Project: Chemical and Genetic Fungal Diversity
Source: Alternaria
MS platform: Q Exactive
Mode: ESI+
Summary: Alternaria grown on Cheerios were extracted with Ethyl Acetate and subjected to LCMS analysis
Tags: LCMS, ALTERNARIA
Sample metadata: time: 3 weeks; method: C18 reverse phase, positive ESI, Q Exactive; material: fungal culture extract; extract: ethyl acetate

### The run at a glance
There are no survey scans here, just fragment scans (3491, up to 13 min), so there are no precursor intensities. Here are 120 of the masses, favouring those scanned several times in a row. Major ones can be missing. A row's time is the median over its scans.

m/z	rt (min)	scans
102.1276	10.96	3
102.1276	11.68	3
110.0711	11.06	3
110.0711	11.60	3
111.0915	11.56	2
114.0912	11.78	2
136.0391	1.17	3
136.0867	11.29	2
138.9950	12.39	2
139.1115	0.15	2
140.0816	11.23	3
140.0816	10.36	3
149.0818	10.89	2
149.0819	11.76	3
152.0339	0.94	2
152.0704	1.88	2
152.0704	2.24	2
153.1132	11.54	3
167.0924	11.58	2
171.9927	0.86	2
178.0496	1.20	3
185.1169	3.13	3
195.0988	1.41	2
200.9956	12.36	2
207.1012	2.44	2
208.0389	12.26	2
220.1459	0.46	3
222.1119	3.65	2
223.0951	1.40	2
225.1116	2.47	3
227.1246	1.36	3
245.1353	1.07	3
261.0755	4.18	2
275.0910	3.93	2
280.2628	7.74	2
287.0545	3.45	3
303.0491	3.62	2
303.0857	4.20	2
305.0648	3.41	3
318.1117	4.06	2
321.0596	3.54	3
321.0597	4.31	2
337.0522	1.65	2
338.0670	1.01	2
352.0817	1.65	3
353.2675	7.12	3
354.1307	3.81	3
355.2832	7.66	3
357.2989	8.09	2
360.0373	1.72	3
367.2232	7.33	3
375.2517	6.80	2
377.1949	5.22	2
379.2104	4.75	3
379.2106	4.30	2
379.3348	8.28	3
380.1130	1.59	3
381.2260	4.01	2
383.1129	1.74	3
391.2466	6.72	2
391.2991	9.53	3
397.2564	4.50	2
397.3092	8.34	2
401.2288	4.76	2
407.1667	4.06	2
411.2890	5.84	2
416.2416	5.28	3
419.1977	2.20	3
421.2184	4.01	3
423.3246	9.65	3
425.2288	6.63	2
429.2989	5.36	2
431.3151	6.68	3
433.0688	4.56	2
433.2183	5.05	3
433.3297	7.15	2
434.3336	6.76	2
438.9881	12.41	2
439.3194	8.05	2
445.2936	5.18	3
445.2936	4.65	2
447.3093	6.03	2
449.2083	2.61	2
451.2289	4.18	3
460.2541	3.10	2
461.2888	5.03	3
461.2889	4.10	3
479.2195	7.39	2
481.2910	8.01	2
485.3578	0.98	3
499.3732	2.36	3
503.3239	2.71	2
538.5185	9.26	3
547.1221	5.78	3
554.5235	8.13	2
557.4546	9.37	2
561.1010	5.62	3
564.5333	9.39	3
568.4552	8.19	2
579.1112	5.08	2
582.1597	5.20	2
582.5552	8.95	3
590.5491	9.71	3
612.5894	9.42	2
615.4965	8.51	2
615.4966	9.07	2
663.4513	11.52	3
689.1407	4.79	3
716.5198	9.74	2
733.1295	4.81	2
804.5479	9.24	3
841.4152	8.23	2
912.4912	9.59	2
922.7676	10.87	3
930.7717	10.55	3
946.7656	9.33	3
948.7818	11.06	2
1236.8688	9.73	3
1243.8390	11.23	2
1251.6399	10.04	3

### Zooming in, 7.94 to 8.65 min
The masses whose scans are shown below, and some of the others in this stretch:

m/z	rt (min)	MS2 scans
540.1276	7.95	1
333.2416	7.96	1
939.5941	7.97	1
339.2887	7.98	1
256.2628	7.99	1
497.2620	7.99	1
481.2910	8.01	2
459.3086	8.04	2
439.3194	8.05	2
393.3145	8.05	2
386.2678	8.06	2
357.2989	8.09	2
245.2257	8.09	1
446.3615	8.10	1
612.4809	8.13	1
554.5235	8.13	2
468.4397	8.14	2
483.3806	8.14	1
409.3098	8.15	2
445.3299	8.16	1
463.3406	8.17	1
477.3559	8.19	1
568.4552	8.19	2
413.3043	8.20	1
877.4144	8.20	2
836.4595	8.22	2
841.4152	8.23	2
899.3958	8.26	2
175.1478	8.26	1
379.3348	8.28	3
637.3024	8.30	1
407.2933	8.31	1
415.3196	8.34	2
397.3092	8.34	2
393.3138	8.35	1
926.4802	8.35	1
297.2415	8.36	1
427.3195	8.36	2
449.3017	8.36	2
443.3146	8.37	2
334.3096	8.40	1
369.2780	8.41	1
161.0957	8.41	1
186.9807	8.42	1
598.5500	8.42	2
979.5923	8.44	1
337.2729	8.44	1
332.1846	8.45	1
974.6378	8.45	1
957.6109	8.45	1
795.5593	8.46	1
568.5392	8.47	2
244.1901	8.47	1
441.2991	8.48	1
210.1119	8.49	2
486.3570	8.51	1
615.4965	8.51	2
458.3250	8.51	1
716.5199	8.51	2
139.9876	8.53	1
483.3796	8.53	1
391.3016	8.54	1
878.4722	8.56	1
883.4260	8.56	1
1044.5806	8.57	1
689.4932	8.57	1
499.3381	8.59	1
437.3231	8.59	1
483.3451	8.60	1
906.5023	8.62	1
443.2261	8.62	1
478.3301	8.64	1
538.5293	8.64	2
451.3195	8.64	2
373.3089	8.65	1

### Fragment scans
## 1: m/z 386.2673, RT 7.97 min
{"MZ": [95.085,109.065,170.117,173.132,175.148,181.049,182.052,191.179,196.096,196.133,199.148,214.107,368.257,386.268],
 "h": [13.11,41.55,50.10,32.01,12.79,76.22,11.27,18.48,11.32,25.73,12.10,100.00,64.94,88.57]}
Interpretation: Ion C24H36NO3+, likely [M+H]+ of C24H35NO3; structure open. Confidence 0.88.
Annotated peaks:
- m/z 386.268 precursor
- m/z 368.257 C24H34NO2+
- m/z 199.148 C15H19+
- m/z 196.133 C11H18NO2+
- m/z 196.096 C10H14NO3+
- m/z 191.179 C14H23+
- m/z 175.148 C13H19+
- m/z 173.132 C13H17+
- m/z 170.117 C9H16NO2+
- m/z 109.065 C7H9O+
- m/z 95.085 C7H11+

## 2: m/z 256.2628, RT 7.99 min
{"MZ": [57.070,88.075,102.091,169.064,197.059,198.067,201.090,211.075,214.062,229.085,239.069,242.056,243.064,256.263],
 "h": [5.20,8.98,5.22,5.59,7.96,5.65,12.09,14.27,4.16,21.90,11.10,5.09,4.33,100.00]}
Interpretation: Best ion formula, uncertain: C16H34NO+.

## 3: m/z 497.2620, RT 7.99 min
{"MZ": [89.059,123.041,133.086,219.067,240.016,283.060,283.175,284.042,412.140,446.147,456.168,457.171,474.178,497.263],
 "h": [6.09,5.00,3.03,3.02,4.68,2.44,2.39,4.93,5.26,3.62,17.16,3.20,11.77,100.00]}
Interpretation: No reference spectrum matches. No formula scored well. Fragments with one fitting formula: 133.086 C6H13O3+, 89.059 C4H9O2+. Commonly read as 133.086 (polyethylene glycol unit), 89.059 (polyethylene glycol unit), though other structures fit.

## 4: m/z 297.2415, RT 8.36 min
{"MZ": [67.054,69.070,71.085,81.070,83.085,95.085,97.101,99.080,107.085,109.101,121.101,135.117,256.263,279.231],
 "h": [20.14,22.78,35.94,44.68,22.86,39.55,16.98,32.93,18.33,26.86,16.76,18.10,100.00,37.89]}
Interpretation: Ion formula C18H33O3+; adduct and structure open. Confidence 1.00.
Annotated peaks:
- m/z 279.231 C18H31O2+
- m/z 135.117 C10H15+
- m/z 109.101 C8H13+
- m/z 107.085 C8H11+
- m/z 99.080 C6H11O+
- m/z 97.101 C7H13+
- m/z 95.085 C7H11+
- m/z 83.085 C6H11+
- m/z 81.070 C6H9+
- m/z 71.085 C5H11+
- m/z 69.070 C5H9+
- m/z 67.054 C5H7+

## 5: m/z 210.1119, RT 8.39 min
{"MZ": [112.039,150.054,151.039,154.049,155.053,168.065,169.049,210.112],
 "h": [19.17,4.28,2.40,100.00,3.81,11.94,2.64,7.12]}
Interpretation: Ion C11H16NO3+, likely [M+H]+ of C11H15NO3; structure open. Confidence 0.88.
Annotated peaks:
- m/z 210.112 precursor
- m/z 168.065 C8H10NO3+
- m/z 154.049 C7H8NO3+
- m/z 150.054 C8H8NO2+
- m/z 112.039 C5H6NO2+

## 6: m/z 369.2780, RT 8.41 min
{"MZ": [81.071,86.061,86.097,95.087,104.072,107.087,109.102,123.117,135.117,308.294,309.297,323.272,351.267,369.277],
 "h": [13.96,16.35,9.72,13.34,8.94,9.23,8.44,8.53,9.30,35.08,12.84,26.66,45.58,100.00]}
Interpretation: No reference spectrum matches. No formula scored well. Losses from the precursor: H2O to 351.267, CH2O2 to 323.272. Fragments with one fitting formula: 135.117 C10H15+, 123.117 C9H15+.

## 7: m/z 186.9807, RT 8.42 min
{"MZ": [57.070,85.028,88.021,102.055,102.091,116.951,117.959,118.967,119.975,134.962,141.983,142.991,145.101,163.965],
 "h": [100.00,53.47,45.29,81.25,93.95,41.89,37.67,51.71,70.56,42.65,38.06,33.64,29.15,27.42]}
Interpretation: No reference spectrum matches. No formula scored well. Losses from the precursor: CO2 to 142.991.

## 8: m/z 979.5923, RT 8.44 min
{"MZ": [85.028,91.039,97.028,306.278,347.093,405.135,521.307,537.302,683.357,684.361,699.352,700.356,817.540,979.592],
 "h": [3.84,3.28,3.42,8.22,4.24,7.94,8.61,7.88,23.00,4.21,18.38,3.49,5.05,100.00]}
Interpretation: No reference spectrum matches. No formula scored well. Losses from the precursor: C6H10O5 to 817.540. Fragments with one fitting formula: 97.028 C5H5O2+, 91.039 C3H7O3+, 85.028 C4H5O2+.

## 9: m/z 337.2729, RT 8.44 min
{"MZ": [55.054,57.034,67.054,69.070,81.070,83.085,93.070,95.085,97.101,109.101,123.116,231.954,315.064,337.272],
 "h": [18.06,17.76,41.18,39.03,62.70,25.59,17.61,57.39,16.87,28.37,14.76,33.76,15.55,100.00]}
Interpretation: A weak lead: MG 18:2, C21H38O4, [M+H-H2O]+. Confidence 0.68.
Annotated peaks:
- m/z 337.272 precursor
- m/z 123.116 C9H15+
- m/z 109.101 C8H13+
- m/z 97.101 C7H13+
- m/z 95.085 C7H11+
- m/z 93.070 C7H9+
- m/z 83.085 C6H11+
- m/z 81.070 C6H9+
- m/z 69.070 C5H9+
- m/z 67.054 C5H7+
- m/z 57.034 C3H5O+
- m/z 55.054 C4H7+

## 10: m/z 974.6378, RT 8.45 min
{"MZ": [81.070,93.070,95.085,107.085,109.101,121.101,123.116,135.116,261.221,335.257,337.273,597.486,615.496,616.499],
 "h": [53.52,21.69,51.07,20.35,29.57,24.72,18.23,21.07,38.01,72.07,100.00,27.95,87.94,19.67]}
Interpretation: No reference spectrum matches. No formula scored well. Fragments with one fitting formula: 135.116 C10H15+, 123.116 C9H15+, 109.101 C8H13+, 107.085 C8H11+, 95.085 C7H11+, 93.070 C7H9+, 81.070 C6H9+.

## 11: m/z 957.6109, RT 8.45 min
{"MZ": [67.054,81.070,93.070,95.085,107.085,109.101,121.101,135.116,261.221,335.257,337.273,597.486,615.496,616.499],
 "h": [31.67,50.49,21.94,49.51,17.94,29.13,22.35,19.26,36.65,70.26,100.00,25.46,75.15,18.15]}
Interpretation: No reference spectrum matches. No formula scored well. Fragments with one fitting formula: 135.116 C10H15+, 109.101 C8H13+, 107.085 C8H11+, 95.085 C7H11+, 93.070 C7H9+, 81.070 C6H9+, 67.054 C5H7+.

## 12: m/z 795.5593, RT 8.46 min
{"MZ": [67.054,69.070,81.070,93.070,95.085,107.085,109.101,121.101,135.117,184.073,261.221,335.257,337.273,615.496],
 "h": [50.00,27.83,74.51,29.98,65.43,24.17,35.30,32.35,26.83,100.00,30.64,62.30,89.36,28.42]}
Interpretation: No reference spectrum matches. No formula scored well. Losses from the precursor: C6H12O6 to 615.496. Fragments with one fitting formula: 135.117 C10H15+, 109.101 C8H13+, 107.085 C8H11+, 95.085 C7H11+, 93.070 C7H9+, 81.070 C6H9+, 69.070 C5H9+, 67.054 C5H7+.

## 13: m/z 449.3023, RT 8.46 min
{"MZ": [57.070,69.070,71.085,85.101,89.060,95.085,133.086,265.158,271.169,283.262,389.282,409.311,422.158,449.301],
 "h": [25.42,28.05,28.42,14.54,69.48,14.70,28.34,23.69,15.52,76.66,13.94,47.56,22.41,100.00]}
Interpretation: Ion C28H42NaO3+, likely [M+Na]+ of C28H42O3; structure open. Confidence 0.75. Class: Steroids and steroid derivatives. This ion alone may not settle the call.
Annotated peaks:
- m/z 449.301 precursor
- m/z 389.282 C28H37O+
- m/z 283.262 C18H35O2+
- m/z 271.169 C18H23O2+
- m/z 265.158 C19H21O+
- m/z 95.085 C7H11+
- m/z 85.101 C6H13+
- m/z 71.085 C5H11+
- m/z 69.070 C5H9+
- m/z 57.070 C4H9+

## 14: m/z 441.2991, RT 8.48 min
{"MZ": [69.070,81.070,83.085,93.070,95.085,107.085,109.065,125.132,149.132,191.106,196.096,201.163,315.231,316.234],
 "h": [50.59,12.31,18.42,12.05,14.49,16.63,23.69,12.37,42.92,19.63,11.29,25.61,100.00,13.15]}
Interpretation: Ion C28H41O4+, likely [M+H]+ of C28H40O4; structure open. Confidence 0.86.
Possible structures for C28H40O4 [M+H]+ (probability):
- Jiangxienone, CC(C)C(C)C=CC(C)C1CCC2C(=CC(=O)OC3(C)CCC=CC3=O)C(=O)CCC21C 17%
- none of these 83%
Annotated peaks:
- m/z 315.231 C21H31O2+
- m/z 201.163 C15H21+
- m/z 191.106 C12H15O2+
- m/z 149.132 C11H17+
- m/z 125.132 C9H17+
- m/z 109.065 C7H9O+
- m/z 107.085 C8H11+
- m/z 95.085 C7H11+
- m/z 93.070 C7H9+
- m/z 83.085 C6H11+
- m/z 81.070 C6H9+
- m/z 69.070 C5H9+

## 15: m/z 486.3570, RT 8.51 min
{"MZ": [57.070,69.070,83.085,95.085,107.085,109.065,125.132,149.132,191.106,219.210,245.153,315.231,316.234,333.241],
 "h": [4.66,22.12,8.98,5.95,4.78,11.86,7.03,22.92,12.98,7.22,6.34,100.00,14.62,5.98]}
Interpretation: Best ion formula, uncertain: C30H48NO4+. This ion alone may not settle the call. Confidence 0.72.
Annotated peaks:
- m/z 333.241 C21H33O3+
- m/z 315.231 C21H31O2+
- m/z 245.153 C16H21O2+
- m/z 219.210 C16H27+
- m/z 191.106 C12H15O2+
- m/z 149.132 C11H17+
- m/z 125.132 C9H17+
- m/z 109.065 C7H9O+
- m/z 107.085 C8H11+
- m/z 95.085 C7H11+
- m/z 83.085 C6H11+
- m/z 69.070 C5H9+
- m/z 57.070 C4H9+

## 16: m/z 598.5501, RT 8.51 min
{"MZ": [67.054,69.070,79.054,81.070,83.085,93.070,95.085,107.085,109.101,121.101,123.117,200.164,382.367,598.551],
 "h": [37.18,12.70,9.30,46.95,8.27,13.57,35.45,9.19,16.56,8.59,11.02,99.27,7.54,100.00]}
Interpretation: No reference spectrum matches. Ranked ion formulas (unconfirmed): C35H72N3O4+, score 0.18. Fragments with one fitting formula: 123.117 C9H15+, 109.101 C8H13+, 107.085 C8H11+, 95.085 C7H11+, 93.070 C7H9+, 83.085 C6H11+, 81.070 C6H9+, 79.054 C6H7+, 69.070 C5H9+, 67.054 C5H7+.

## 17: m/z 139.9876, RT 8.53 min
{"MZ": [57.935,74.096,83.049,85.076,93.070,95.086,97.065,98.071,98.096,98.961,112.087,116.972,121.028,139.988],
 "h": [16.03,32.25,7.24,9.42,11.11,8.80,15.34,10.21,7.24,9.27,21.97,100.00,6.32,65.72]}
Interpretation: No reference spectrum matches. No formula scored well.

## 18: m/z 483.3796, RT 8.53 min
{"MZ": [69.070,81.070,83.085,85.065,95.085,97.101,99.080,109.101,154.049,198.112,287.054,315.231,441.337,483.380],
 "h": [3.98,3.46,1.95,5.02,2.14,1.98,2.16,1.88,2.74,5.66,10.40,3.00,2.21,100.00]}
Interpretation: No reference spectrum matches. No formula scored well. Fragments with one fitting formula: 154.049 C7H8NO3+, 109.101 C8H13+, 99.080 C6H11O+, 97.101 C7H13+, 95.085 C7H11+, 85.065 C5H9O+, 83.085 C6H11+, 81.070 C6H9+, 69.070 C5H9+.

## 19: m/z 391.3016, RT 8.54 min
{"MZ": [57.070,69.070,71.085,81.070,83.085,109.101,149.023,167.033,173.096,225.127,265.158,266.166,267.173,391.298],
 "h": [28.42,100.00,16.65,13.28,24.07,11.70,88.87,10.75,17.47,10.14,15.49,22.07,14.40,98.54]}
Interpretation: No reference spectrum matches. No formula scored well. Fragments with one fitting formula: 109.101 C8H13+, 83.085 C6H11+, 81.070 C6H9+, 71.085 C5H11+, 69.070 C5H9+, 57.070 C4H9+.

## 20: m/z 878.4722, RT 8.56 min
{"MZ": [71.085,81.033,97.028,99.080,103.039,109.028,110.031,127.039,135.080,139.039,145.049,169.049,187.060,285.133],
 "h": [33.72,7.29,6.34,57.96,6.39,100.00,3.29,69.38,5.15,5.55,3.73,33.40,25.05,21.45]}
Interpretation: Ion C42H72NO18+, likely [M+NH4]+ of C42H68O18; structure open. Confidence 0.82.
Annotated peaks:
- m/z 285.133 C14H21O6+
- m/z 187.060 C8H11O5+
- m/z 169.049 C8H9O4+
- m/z 139.039 C7H7O3+
- m/z 135.080 C9H11O+
- m/z 127.039 C6H7O3+
- m/z 109.028 C6H5O2+
- m/z 103.039 C4H7O3+
- m/z 99.080 C6H11O+
- m/z 97.028 C5H5O2+
- m/z 81.033 C5H5O+
- m/z 71.085 C5H11+

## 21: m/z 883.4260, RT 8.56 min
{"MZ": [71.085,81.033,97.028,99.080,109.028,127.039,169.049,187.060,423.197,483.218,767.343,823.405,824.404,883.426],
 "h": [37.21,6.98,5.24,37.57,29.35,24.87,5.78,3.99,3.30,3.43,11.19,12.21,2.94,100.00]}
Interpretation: Comes out with scan 20, and the two masses fit one molecule, C42H68O18, as [M+NH4]+ there and [M+Na]+ here. So this ion is probably C42H68NaO18+.
Annotated peaks:
- m/z 883.426 precursor
- m/z 823.405 C40H64NaO16+
- m/z 767.343 C36H56NaO16+
- m/z 483.218 C22H36NaO10+
- m/z 423.197 C20H32NaO8+
- m/z 187.060 C8H11O5+
- m/z 169.049 C8H9O4+
- m/z 127.039 C6H7O3+
- m/z 109.028 C6H5O2+
- m/z 99.080 C6H11O+
- m/z 97.028 C5H5O2+
- m/z 81.033 C5H5O+
- m/z 71.085 C5H11+

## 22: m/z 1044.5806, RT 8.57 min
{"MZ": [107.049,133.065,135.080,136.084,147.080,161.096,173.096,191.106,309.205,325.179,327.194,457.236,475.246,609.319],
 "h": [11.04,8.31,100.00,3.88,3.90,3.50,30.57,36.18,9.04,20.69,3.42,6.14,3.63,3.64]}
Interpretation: Ion C63H82NO12+, likely [M+NH4]+ of C63H78O12; structure open. Confidence 0.77.
Annotated peaks:
- m/z 457.236 C30H33O4+
- m/z 325.179 C21H25O3+
- m/z 309.205 C18H29O4+
- m/z 191.106 C12H15O2+
- m/z 173.096 C12H13O+
- m/z 135.080 C9H11O+
- m/z 133.065 C9H9O+
- m/z 107.049 C7H7O+

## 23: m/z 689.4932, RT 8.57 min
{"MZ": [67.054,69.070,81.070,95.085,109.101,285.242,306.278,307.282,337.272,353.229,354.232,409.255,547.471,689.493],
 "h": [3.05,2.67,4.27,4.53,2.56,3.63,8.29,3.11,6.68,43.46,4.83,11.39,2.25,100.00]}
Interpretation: Best ion formula, uncertain: C39H70NaO8+. This ion alone may not settle the call. Confidence 0.56.
Annotated peaks:
- m/z 689.493 precursor
- m/z 547.471 C35H63O4+
- m/z 409.255 C21H38NaO6+
- m/z 353.229 C18H34NaO5+
- m/z 337.272 C21H37O3+
- m/z 285.242 C17H33O3+
- m/z 109.101 C8H13+
- m/z 95.085 C7H11+
- m/z 81.070 C6H9+
- m/z 69.070 C5H9+
- m/z 67.054 C5H7+

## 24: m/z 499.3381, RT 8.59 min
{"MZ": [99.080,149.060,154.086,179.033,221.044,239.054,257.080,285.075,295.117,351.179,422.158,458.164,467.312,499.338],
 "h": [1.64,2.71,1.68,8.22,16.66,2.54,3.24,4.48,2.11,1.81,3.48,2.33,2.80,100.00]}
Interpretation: Best ion formula, uncertain: C29H48NaO5+. A better scan would help confirm this.

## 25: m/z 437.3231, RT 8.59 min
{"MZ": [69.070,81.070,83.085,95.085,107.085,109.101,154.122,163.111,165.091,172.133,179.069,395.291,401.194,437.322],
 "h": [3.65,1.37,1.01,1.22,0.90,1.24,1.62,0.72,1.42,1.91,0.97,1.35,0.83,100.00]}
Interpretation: Best ion formula, uncertain: C24H46NaO5+. Confidence 0.81.
Annotated peaks:
- m/z 437.322 precursor
- m/z 165.091 C10H13O2+
- m/z 163.111 C11H15O+
- m/z 109.101 C8H13+
- m/z 107.085 C8H11+
- m/z 95.085 C7H11+
- m/z 83.085 C6H11+
- m/z 81.070 C6H9+
- m/z 69.070 C5H9+

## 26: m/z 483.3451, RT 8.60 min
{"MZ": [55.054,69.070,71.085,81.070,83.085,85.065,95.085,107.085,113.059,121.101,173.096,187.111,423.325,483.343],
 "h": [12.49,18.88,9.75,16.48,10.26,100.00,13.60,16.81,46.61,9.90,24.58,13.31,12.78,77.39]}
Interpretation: Best ion formula, uncertain: C29H48NaO4+. This ion alone may not settle the call. Confidence 0.55.
Annotated peaks:
- m/z 483.343 precursor
- m/z 423.325 C29H43O2+
- m/z 187.111 C13H15O+
- m/z 173.096 C12H13O+
- m/z 113.059 C6H9O2+
- m/z 107.085 C8H11+
- m/z 95.085 C7H11+
- m/z 85.065 C5H9O+
- m/z 83.085 C6H11+
- m/z 81.070 C6H9+
- m/z 71.085 C5H11+
- m/z 69.070 C5H9+
- m/z 55.054 C4H7+

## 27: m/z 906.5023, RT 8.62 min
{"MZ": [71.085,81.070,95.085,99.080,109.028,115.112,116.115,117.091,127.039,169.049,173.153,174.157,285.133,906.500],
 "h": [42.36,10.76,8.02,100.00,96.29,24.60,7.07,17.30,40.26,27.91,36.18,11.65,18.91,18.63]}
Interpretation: Best ion formula, uncertain: C44H76NO18+. Confidence 0.69.
Annotated peaks:
- m/z 906.500 precursor
- m/z 285.133 C14H21O6+
- m/z 173.153 C10H21O2+
- m/z 169.049 C8H9O4+
- m/z 127.039 C6H7O3+
- m/z 117.091 C6H13O2+
- m/z 115.112 C7H15O+
- m/z 109.028 C6H5O2+
- m/z 99.080 C6H11O+
- m/z 95.085 C7H11+
- m/z 81.070 C6H9+
- m/z 71.085 C5H11+

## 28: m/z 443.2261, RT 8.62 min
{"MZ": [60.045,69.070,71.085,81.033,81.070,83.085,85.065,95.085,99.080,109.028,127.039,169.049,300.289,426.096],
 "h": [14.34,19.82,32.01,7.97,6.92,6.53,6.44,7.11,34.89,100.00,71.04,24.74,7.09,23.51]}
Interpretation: Best ion formula, uncertain: C22H35O9+. Confidence 0.83.
Annotated peaks:
- m/z 169.049 C8H9O4+
- m/z 127.039 C6H7O3+
- m/z 109.028 C6H5O2+
- m/z 99.080 C6H11O+
- m/z 95.085 C7H11+
- m/z 85.065 C5H9O+
- m/z 83.085 C6H11+
- m/z 81.070 C6H9+
- m/z 81.033 C5H5O+
- m/z 71.085 C5H11+
- m/z 69.070 C5H9+

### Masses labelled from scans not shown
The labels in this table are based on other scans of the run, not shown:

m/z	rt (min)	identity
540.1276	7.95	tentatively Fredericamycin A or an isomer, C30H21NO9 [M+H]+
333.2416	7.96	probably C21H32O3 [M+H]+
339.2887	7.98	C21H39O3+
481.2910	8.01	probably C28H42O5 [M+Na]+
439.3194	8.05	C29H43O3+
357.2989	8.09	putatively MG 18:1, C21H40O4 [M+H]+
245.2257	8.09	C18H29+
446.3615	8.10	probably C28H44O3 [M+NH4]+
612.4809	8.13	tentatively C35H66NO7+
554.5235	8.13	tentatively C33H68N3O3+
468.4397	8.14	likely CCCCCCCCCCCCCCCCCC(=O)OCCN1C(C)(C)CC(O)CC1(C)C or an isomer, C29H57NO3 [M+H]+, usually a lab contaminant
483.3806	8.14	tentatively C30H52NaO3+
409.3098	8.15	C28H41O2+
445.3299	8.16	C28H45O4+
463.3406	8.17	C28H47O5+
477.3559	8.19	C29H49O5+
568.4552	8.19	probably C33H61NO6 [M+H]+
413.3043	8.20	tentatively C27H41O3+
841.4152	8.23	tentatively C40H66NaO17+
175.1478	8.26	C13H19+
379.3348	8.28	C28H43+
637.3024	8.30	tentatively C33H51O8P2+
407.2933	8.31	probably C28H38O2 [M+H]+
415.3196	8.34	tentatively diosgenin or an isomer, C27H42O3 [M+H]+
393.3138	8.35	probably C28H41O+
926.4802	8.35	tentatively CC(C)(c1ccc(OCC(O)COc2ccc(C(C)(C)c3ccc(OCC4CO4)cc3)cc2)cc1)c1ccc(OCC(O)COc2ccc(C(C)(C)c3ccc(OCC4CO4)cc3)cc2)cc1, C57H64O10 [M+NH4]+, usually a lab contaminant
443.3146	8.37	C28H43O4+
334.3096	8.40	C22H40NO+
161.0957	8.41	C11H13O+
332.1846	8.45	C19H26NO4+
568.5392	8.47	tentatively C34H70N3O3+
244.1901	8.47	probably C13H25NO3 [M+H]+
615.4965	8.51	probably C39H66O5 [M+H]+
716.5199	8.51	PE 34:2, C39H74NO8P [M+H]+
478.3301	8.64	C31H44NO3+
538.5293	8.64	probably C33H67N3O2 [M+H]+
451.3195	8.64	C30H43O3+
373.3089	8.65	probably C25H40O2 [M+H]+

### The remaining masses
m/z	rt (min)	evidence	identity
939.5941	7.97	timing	probably [2M+Na]+ of the molecule that gives 481.2910 (C28H42O5)
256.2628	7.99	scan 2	tentatively C16H34NO+
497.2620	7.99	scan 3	unassigned
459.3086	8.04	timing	probably [M+H]+ of the molecule that gives 481.2910 (C28H42O5)
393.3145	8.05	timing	probably [M+H-2H2O]+ of the molecule that gives 446.3615 (C28H44O3)
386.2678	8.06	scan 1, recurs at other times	probably C24H35NO3 [M+H]+ (perhaps background, or a peak's tail)
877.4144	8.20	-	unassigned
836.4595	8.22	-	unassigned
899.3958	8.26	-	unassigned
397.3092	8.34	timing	probably [M+H-H2O]+ of the molecule that gives 415.3196 (tentatively diosgenin or an isomer)
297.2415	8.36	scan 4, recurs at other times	C18H33O3+ (perhaps background, or a peak's tail)
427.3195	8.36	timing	probably [M+H]+ of the molecule that gives 449.3017 (C28H42O3)
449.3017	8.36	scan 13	probably C28H42O3 [M+Na]+
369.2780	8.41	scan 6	unassigned
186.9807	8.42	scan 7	unassigned
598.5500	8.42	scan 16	unassigned
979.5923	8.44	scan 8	unassigned
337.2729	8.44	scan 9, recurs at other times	tentatively MG 18:2, C21H38O4 [M+H-H2O]+ (perhaps background, or a peak's tail)
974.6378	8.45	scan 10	unassigned
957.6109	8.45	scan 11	unassigned
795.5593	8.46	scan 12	unassigned
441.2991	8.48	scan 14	probably C28H40O4 [M+H]+
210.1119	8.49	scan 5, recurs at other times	probably C11H15NO3 [M+H]+ (perhaps background, or a peak's tail)
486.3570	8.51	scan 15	tentatively C30H48NO4+
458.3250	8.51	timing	probably [M+NH4]+ of the molecule that gives 441.2991 (C28H40O4)
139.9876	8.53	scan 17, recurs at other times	unassigned (perhaps background, or a peak's tail)
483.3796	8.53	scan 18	unassigned
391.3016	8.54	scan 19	unassigned
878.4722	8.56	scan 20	probably C42H68O18 [M+NH4]+
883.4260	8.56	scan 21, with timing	probably [M+Na]+ of the molecule that gives 878.4722 (C42H68O18)
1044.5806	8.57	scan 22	probably C63H78O12 [M+NH4]+
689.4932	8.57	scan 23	tentatively C39H70NaO8+
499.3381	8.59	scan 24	tentatively C29H48NaO5+
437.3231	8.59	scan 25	tentatively C24H46NaO5+
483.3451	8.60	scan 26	tentatively C29H48NaO4+
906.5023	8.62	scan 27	tentatively C44H76NO18+
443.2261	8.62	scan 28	tentatively C22H35O9+

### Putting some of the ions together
- At 8.01 min, 3 masses probably come from one molecule, C28H42O5: 481.2910 [M+Na]+, 459.3086 [M+H]+ and 939.5941 [2M+Na]+.
- At 8.10 min, 2 masses probably come from one molecule, C28H44O3: 446.3615 [M+NH4]+ and 393.3145 [M+H-2H2O]+.
- At 8.34 min, 2 masses probably come from one molecule, tentatively diosgenin or an isomer (C27H42O3): 415.3196 [M+H]+ and 397.3092 [M+H-H2O]+.
- At 8.36 min, 2 masses probably come from one molecule, C28H42O3: 449.3017 [M+Na]+ and 427.3195 [M+H]+.
- At 8.48 min, 2 masses probably come from one molecule, C28H40O4: 441.2991 [M+H]+ and 458.3250 [M+NH4]+.
- At 8.56 min, 2 masses probably come from one molecule, C42H68O18: 878.4722 [M+NH4]+ and 883.4260 [M+Na]+.